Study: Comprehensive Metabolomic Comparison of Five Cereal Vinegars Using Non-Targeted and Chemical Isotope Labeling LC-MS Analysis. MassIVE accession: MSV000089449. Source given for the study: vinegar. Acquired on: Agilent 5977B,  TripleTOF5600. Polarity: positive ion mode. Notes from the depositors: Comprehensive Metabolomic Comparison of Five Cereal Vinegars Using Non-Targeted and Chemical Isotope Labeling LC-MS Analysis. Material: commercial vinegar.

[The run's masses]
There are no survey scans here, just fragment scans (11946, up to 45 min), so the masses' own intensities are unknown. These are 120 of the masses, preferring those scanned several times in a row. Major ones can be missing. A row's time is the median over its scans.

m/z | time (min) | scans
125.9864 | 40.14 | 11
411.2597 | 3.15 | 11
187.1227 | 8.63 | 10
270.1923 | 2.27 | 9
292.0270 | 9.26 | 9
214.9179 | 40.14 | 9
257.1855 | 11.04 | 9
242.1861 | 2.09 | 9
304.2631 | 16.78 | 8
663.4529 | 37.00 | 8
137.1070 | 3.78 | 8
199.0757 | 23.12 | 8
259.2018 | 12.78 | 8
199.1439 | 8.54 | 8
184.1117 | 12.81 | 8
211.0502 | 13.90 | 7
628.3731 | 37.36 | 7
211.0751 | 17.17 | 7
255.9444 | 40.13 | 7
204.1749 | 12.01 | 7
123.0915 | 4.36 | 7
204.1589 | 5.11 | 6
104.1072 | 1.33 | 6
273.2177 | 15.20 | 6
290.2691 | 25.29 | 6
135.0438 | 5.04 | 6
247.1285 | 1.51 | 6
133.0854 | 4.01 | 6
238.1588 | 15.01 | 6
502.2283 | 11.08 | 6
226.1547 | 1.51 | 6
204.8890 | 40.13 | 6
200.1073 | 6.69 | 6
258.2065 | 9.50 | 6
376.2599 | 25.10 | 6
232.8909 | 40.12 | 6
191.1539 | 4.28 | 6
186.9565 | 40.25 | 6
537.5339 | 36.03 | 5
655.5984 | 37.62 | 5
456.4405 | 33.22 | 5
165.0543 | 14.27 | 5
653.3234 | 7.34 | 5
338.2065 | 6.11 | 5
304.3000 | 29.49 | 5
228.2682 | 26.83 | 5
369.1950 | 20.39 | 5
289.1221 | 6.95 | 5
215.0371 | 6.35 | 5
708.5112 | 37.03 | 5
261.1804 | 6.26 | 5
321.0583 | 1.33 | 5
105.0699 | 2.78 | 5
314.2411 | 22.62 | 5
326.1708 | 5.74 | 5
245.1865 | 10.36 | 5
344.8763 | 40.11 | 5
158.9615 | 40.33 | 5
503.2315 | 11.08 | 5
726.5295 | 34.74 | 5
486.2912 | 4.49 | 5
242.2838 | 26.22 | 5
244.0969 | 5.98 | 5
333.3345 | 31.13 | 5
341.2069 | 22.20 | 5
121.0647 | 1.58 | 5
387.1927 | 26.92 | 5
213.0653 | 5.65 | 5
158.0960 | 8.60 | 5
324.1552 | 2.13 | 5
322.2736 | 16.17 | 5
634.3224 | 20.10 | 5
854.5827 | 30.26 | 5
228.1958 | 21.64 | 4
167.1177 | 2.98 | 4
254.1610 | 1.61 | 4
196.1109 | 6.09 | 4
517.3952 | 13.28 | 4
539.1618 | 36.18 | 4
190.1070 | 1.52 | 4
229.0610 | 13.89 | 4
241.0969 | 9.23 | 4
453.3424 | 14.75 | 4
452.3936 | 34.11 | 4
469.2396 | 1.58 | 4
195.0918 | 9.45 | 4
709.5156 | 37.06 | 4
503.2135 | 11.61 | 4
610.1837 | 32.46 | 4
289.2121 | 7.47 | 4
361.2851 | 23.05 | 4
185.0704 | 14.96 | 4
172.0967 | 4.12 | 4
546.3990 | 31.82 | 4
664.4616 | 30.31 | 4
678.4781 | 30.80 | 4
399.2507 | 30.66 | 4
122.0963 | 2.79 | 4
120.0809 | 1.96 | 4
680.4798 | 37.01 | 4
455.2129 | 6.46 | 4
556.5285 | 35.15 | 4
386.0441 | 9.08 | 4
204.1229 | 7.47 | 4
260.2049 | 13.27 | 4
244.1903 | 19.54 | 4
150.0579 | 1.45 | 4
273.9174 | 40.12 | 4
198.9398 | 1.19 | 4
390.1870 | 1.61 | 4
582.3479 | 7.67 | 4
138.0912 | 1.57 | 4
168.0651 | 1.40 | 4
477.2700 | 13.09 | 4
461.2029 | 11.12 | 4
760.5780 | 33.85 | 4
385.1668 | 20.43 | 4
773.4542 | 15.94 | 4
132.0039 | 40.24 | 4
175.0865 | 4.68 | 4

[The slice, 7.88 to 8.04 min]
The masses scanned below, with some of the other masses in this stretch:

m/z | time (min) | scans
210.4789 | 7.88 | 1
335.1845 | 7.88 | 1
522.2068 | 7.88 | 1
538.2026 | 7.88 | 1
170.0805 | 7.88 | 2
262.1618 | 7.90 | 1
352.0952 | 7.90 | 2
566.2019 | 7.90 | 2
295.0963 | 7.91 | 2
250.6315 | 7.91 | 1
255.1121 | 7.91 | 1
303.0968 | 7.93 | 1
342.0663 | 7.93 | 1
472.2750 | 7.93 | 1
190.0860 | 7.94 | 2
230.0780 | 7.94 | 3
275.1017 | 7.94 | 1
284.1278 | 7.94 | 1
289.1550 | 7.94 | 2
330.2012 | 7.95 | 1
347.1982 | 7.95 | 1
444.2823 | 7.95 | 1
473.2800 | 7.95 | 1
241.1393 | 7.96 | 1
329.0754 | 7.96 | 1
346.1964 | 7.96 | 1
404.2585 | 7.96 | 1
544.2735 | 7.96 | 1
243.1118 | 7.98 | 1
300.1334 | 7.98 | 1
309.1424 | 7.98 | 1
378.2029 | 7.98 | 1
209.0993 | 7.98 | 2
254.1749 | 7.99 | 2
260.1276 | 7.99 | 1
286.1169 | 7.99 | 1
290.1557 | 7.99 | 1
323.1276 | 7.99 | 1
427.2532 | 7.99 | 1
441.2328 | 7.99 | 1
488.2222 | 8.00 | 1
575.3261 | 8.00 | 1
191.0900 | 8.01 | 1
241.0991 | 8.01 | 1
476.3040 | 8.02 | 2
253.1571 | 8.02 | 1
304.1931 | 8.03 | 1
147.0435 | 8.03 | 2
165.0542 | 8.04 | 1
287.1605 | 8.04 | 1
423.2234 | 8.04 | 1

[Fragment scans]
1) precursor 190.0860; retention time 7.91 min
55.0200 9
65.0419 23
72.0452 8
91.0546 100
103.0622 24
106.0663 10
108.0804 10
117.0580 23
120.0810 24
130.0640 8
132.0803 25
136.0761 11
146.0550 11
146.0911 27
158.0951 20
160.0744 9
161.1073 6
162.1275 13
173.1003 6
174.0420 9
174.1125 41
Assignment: Peaks explained: 132.0803 C9H10N+, 120.0810 C8H10N+, 91.0546 C7H7+. C11H12NO2+; most likely C11H11NO2 as [M+H]+. No structure assigned.

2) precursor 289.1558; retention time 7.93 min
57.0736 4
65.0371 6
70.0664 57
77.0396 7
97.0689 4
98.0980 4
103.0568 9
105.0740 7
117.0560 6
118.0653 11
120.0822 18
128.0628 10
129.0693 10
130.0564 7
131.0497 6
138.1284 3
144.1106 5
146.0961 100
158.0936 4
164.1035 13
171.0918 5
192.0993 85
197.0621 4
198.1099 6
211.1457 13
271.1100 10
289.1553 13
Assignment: C16H21N2O3+; most likely C16H20N2O3 as [M+H]+. No structure assigned. Likely class: Carboxylic acids and derivatives.

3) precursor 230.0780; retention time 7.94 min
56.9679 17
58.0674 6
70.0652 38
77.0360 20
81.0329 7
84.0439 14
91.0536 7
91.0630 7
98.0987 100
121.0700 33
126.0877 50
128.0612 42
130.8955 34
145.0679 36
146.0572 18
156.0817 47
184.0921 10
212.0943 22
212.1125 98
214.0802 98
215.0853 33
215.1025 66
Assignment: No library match. No formula scored well. By mass alone: 70.0652 C4H8N+. Commonly read as 70.0652 (proline immonium), though other structures fit.

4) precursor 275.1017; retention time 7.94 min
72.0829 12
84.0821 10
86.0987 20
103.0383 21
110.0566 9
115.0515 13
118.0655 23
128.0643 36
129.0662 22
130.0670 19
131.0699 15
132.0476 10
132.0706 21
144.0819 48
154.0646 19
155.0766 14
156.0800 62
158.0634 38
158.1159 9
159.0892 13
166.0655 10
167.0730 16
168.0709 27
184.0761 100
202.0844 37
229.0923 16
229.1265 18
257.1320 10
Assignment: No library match. No formula scored well. By mass alone: 144.0819 C10H10N+, 118.0655 C8H8N+, 103.0383 C4H7O3+, 84.0821 C5H10N+.

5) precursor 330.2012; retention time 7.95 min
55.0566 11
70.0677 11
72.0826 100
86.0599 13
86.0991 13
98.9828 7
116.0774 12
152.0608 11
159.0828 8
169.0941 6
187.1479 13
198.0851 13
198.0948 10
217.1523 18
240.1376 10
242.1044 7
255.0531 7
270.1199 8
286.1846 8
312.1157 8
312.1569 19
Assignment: Ion formula probably C15H28N3O5+. This spectrum alone may not be enough to confirm it. Much of the strong signal is not assigned to this ion.

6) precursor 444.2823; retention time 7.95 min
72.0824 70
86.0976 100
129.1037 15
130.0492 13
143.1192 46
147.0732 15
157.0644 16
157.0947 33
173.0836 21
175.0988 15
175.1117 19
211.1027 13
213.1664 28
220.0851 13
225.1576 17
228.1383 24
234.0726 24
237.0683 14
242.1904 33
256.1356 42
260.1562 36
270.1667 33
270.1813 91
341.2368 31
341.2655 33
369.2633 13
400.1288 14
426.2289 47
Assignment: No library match. No formula scored well. By mass alone: 143.1192 C7H15N2O+, 129.1037 C6H13N2O+, 86.0976 C5H12N+. Commonly read as 86.0976 (leucine or isoleucine immonium), though other structures fit.

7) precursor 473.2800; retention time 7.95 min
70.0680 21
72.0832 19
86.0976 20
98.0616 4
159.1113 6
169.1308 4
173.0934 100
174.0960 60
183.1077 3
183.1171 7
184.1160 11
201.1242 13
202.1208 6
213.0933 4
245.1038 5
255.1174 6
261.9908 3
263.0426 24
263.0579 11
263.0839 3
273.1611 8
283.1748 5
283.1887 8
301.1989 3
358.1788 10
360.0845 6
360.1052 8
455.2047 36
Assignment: Ion formula C21H38N5O7+; adduct and structure open. The selected precursor is its M+1 isotope peak.

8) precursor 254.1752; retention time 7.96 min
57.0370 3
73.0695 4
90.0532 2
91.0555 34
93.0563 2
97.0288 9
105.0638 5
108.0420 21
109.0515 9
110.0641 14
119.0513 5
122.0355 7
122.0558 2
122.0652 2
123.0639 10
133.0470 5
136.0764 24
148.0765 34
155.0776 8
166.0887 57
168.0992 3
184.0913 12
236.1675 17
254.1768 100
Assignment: Ion formula probably C14H24NO3+.

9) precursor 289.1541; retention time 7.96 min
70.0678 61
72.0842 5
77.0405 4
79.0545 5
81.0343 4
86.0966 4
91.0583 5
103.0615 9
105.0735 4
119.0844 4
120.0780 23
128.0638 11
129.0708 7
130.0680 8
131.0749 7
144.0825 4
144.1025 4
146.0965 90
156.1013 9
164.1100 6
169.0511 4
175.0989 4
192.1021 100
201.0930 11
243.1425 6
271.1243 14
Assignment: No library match. No formula scored well. By mass alone: 146.0965 C10H12N+, 129.0708 C10H9+, 79.0545 C6H7+.

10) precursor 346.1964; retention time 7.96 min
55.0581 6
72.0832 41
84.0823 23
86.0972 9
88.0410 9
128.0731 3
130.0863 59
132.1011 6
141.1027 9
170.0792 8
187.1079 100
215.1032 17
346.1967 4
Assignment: C15H28N3O6+; most likely C15H27N3O6 as [M+H]+. No structure assigned.

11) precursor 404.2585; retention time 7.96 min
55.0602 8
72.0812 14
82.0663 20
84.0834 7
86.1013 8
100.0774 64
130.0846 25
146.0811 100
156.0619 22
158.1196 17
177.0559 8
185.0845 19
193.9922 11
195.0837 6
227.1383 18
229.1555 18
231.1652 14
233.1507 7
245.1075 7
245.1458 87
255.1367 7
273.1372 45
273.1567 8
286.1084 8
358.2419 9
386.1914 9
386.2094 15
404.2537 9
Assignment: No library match. No formula scored well. By mass alone: 146.0811 C6H12NO3+, 82.0663 C5H8N+, 72.0812 C4H10N+.

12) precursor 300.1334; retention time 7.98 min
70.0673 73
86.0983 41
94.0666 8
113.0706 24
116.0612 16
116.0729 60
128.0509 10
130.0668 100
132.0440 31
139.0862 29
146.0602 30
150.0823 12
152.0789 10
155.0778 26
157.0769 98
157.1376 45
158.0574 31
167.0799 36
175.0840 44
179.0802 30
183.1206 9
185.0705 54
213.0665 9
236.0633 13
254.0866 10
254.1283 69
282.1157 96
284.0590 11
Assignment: C16H18N3O3+; most likely C16H17N3O3 as [M+H]+. No structure assigned. Much of the strong signal is not assigned to this ion.

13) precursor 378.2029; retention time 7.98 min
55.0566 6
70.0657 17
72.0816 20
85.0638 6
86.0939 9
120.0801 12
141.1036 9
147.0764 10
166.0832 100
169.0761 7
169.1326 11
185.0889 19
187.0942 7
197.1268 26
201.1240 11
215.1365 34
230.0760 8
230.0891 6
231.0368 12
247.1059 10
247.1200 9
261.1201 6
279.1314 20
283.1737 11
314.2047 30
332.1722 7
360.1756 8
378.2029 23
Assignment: Ion formula probably C19H28N3O5+. This spectrum alone may not be enough to confirm it.

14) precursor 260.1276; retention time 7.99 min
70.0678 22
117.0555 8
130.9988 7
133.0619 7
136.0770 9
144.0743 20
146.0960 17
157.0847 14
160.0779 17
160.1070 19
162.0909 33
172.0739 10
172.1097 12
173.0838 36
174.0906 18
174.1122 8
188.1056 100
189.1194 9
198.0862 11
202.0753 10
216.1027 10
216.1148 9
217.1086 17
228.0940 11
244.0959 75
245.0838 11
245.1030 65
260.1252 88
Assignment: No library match. No formula scored well. By mass alone: 136.0770 C8H10NO+, 117.0555 C5H9O3+.

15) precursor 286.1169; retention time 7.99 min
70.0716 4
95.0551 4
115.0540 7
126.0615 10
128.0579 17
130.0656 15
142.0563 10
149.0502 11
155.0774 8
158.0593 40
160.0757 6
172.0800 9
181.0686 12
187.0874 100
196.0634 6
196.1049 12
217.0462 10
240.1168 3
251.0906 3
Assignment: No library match. Tentative formulas, best first: C15H16N3O3+ 0.12. By mass alone: 130.0656 C9H8N+, 115.0540 C9H7+. Commonly read as 130.0656 (indole methylene), though other structures fit.

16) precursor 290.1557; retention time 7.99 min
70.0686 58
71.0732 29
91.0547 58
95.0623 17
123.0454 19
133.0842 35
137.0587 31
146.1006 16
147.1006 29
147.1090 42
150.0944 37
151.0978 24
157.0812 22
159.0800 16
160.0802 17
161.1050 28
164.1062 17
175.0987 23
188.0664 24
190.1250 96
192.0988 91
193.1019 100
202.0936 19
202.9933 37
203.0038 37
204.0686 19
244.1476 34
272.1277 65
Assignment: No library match. No formula scored well. By mass alone: 91.0547 C7H7+. Commonly read as 91.0547 (benzyl or tropylium), though other structures fit.

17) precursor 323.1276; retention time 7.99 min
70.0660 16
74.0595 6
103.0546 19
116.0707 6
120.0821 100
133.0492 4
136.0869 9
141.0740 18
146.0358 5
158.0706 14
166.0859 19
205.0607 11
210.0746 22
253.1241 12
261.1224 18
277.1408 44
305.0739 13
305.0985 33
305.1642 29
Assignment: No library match. No formula scored well. By mass alone: 120.0821 C8H10N+, 116.0707 C5H10NO2+, 103.0546 C8H7+, 74.0595 C3H8NO+, 70.0660 C4H8N+. Commonly read as 120.0821 (phenylalanine immonium), 70.0660 (proline immonium), though other structures fit.

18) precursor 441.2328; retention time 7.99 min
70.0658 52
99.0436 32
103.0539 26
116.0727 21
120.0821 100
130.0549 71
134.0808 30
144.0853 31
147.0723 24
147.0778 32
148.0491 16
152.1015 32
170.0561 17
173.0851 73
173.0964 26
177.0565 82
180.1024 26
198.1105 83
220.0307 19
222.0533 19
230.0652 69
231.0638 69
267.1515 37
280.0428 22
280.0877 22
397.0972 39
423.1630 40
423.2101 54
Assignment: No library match. No formula scored well. By mass alone: 134.0808 C5H12NO3+, 120.0821 C8H10N+, 103.0539 C8H7+, 70.0658 C4H8N+. Commonly read as 120.0821 (phenylalanine immonium), 70.0658 (proline immonium), though other structures fit.

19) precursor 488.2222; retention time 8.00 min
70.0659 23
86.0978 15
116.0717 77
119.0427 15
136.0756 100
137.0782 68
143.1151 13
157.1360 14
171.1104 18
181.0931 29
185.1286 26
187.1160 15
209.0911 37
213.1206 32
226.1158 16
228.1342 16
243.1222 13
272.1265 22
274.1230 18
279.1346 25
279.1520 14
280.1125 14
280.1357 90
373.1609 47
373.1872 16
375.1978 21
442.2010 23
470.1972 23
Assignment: C24H31N4O7+; most likely C24H30N4O7 as [M+H]+. No structure assigned. The selected precursor is its M+1 isotope peak.

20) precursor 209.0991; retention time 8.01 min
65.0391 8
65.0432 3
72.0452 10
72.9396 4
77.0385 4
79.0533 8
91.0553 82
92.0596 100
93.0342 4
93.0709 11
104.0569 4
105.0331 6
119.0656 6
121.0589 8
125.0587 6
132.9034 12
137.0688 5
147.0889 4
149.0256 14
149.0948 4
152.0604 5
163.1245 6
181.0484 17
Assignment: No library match. No formula scored well. By mass alone: 93.0709 C7H9+, 91.0553 C7H7+, 65.0391 C5H5+. Commonly read as 91.0553 (benzyl or tropylium), though other structures fit.

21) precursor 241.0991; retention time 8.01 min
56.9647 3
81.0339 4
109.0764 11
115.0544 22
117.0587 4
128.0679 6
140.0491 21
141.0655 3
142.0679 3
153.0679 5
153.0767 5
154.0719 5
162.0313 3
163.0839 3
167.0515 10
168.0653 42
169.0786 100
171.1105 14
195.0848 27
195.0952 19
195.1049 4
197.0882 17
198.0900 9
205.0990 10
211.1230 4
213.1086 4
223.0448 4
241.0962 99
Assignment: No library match. No formula scored well. Precursor loses CH2O2 to 195.0952. By mass alone: 115.0544 C9H7+, 109.0764 C6H9N2+.

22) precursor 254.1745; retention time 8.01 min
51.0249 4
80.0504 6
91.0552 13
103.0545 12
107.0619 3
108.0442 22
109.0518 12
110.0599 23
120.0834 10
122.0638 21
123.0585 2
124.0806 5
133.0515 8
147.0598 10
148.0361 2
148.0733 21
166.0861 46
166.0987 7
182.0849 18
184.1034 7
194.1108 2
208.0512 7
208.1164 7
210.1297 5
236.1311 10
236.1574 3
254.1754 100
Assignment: C14H24NO3+; most likely C14H23NO3 as [M+H]+. No structure assigned.

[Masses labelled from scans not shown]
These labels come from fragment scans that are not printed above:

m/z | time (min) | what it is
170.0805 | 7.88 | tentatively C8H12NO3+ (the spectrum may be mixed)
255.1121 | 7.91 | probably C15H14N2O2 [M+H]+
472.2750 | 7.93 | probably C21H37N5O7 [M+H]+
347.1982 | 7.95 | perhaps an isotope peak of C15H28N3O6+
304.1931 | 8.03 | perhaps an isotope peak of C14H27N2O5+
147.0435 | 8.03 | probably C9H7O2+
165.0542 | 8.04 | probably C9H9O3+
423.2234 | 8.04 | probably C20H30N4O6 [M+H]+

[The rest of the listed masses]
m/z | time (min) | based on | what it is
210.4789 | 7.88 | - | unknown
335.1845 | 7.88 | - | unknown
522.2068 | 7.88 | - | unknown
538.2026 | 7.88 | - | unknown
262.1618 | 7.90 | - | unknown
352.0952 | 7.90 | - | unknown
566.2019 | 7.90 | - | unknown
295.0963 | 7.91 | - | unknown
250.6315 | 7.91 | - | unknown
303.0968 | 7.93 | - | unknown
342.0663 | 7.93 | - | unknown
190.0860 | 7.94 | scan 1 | probably C11H11NO2 [M+H]+
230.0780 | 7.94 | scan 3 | unknown
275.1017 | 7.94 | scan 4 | unknown
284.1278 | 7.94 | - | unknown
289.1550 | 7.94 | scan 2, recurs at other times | probably C16H20N2O3 [M+H]+ (perhaps background, or a peak's tail)
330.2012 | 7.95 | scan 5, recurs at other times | tentatively C15H28N3O5+ (the spectrum may be mixed) (perhaps background, or a peak's tail)
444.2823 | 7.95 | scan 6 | unknown
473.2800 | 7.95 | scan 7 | perhaps an isotope peak of C21H38N5O7+
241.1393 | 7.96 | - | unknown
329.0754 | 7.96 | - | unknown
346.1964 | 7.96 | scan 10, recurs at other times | probably C15H27N3O6 [M+H]+ (perhaps background, or a peak's tail)
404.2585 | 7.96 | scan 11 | unknown
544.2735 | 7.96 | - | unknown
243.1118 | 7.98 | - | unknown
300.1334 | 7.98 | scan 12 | probably C16H17N3O3 [M+H]+ (the spectrum may be mixed)
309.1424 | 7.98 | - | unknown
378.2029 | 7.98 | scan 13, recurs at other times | tentatively C19H28N3O5+ (perhaps background, or a peak's tail)
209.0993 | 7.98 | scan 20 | unknown
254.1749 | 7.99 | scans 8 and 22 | probably C14H23NO3 [M+H]+
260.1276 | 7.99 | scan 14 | unknown
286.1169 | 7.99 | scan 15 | unknown
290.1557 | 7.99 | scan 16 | unknown
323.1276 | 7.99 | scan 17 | unknown
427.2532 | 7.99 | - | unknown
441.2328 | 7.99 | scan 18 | unknown
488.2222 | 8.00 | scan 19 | perhaps an isotope peak of C24H31N4O7+
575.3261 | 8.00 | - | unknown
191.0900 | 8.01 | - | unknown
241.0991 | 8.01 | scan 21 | unknown
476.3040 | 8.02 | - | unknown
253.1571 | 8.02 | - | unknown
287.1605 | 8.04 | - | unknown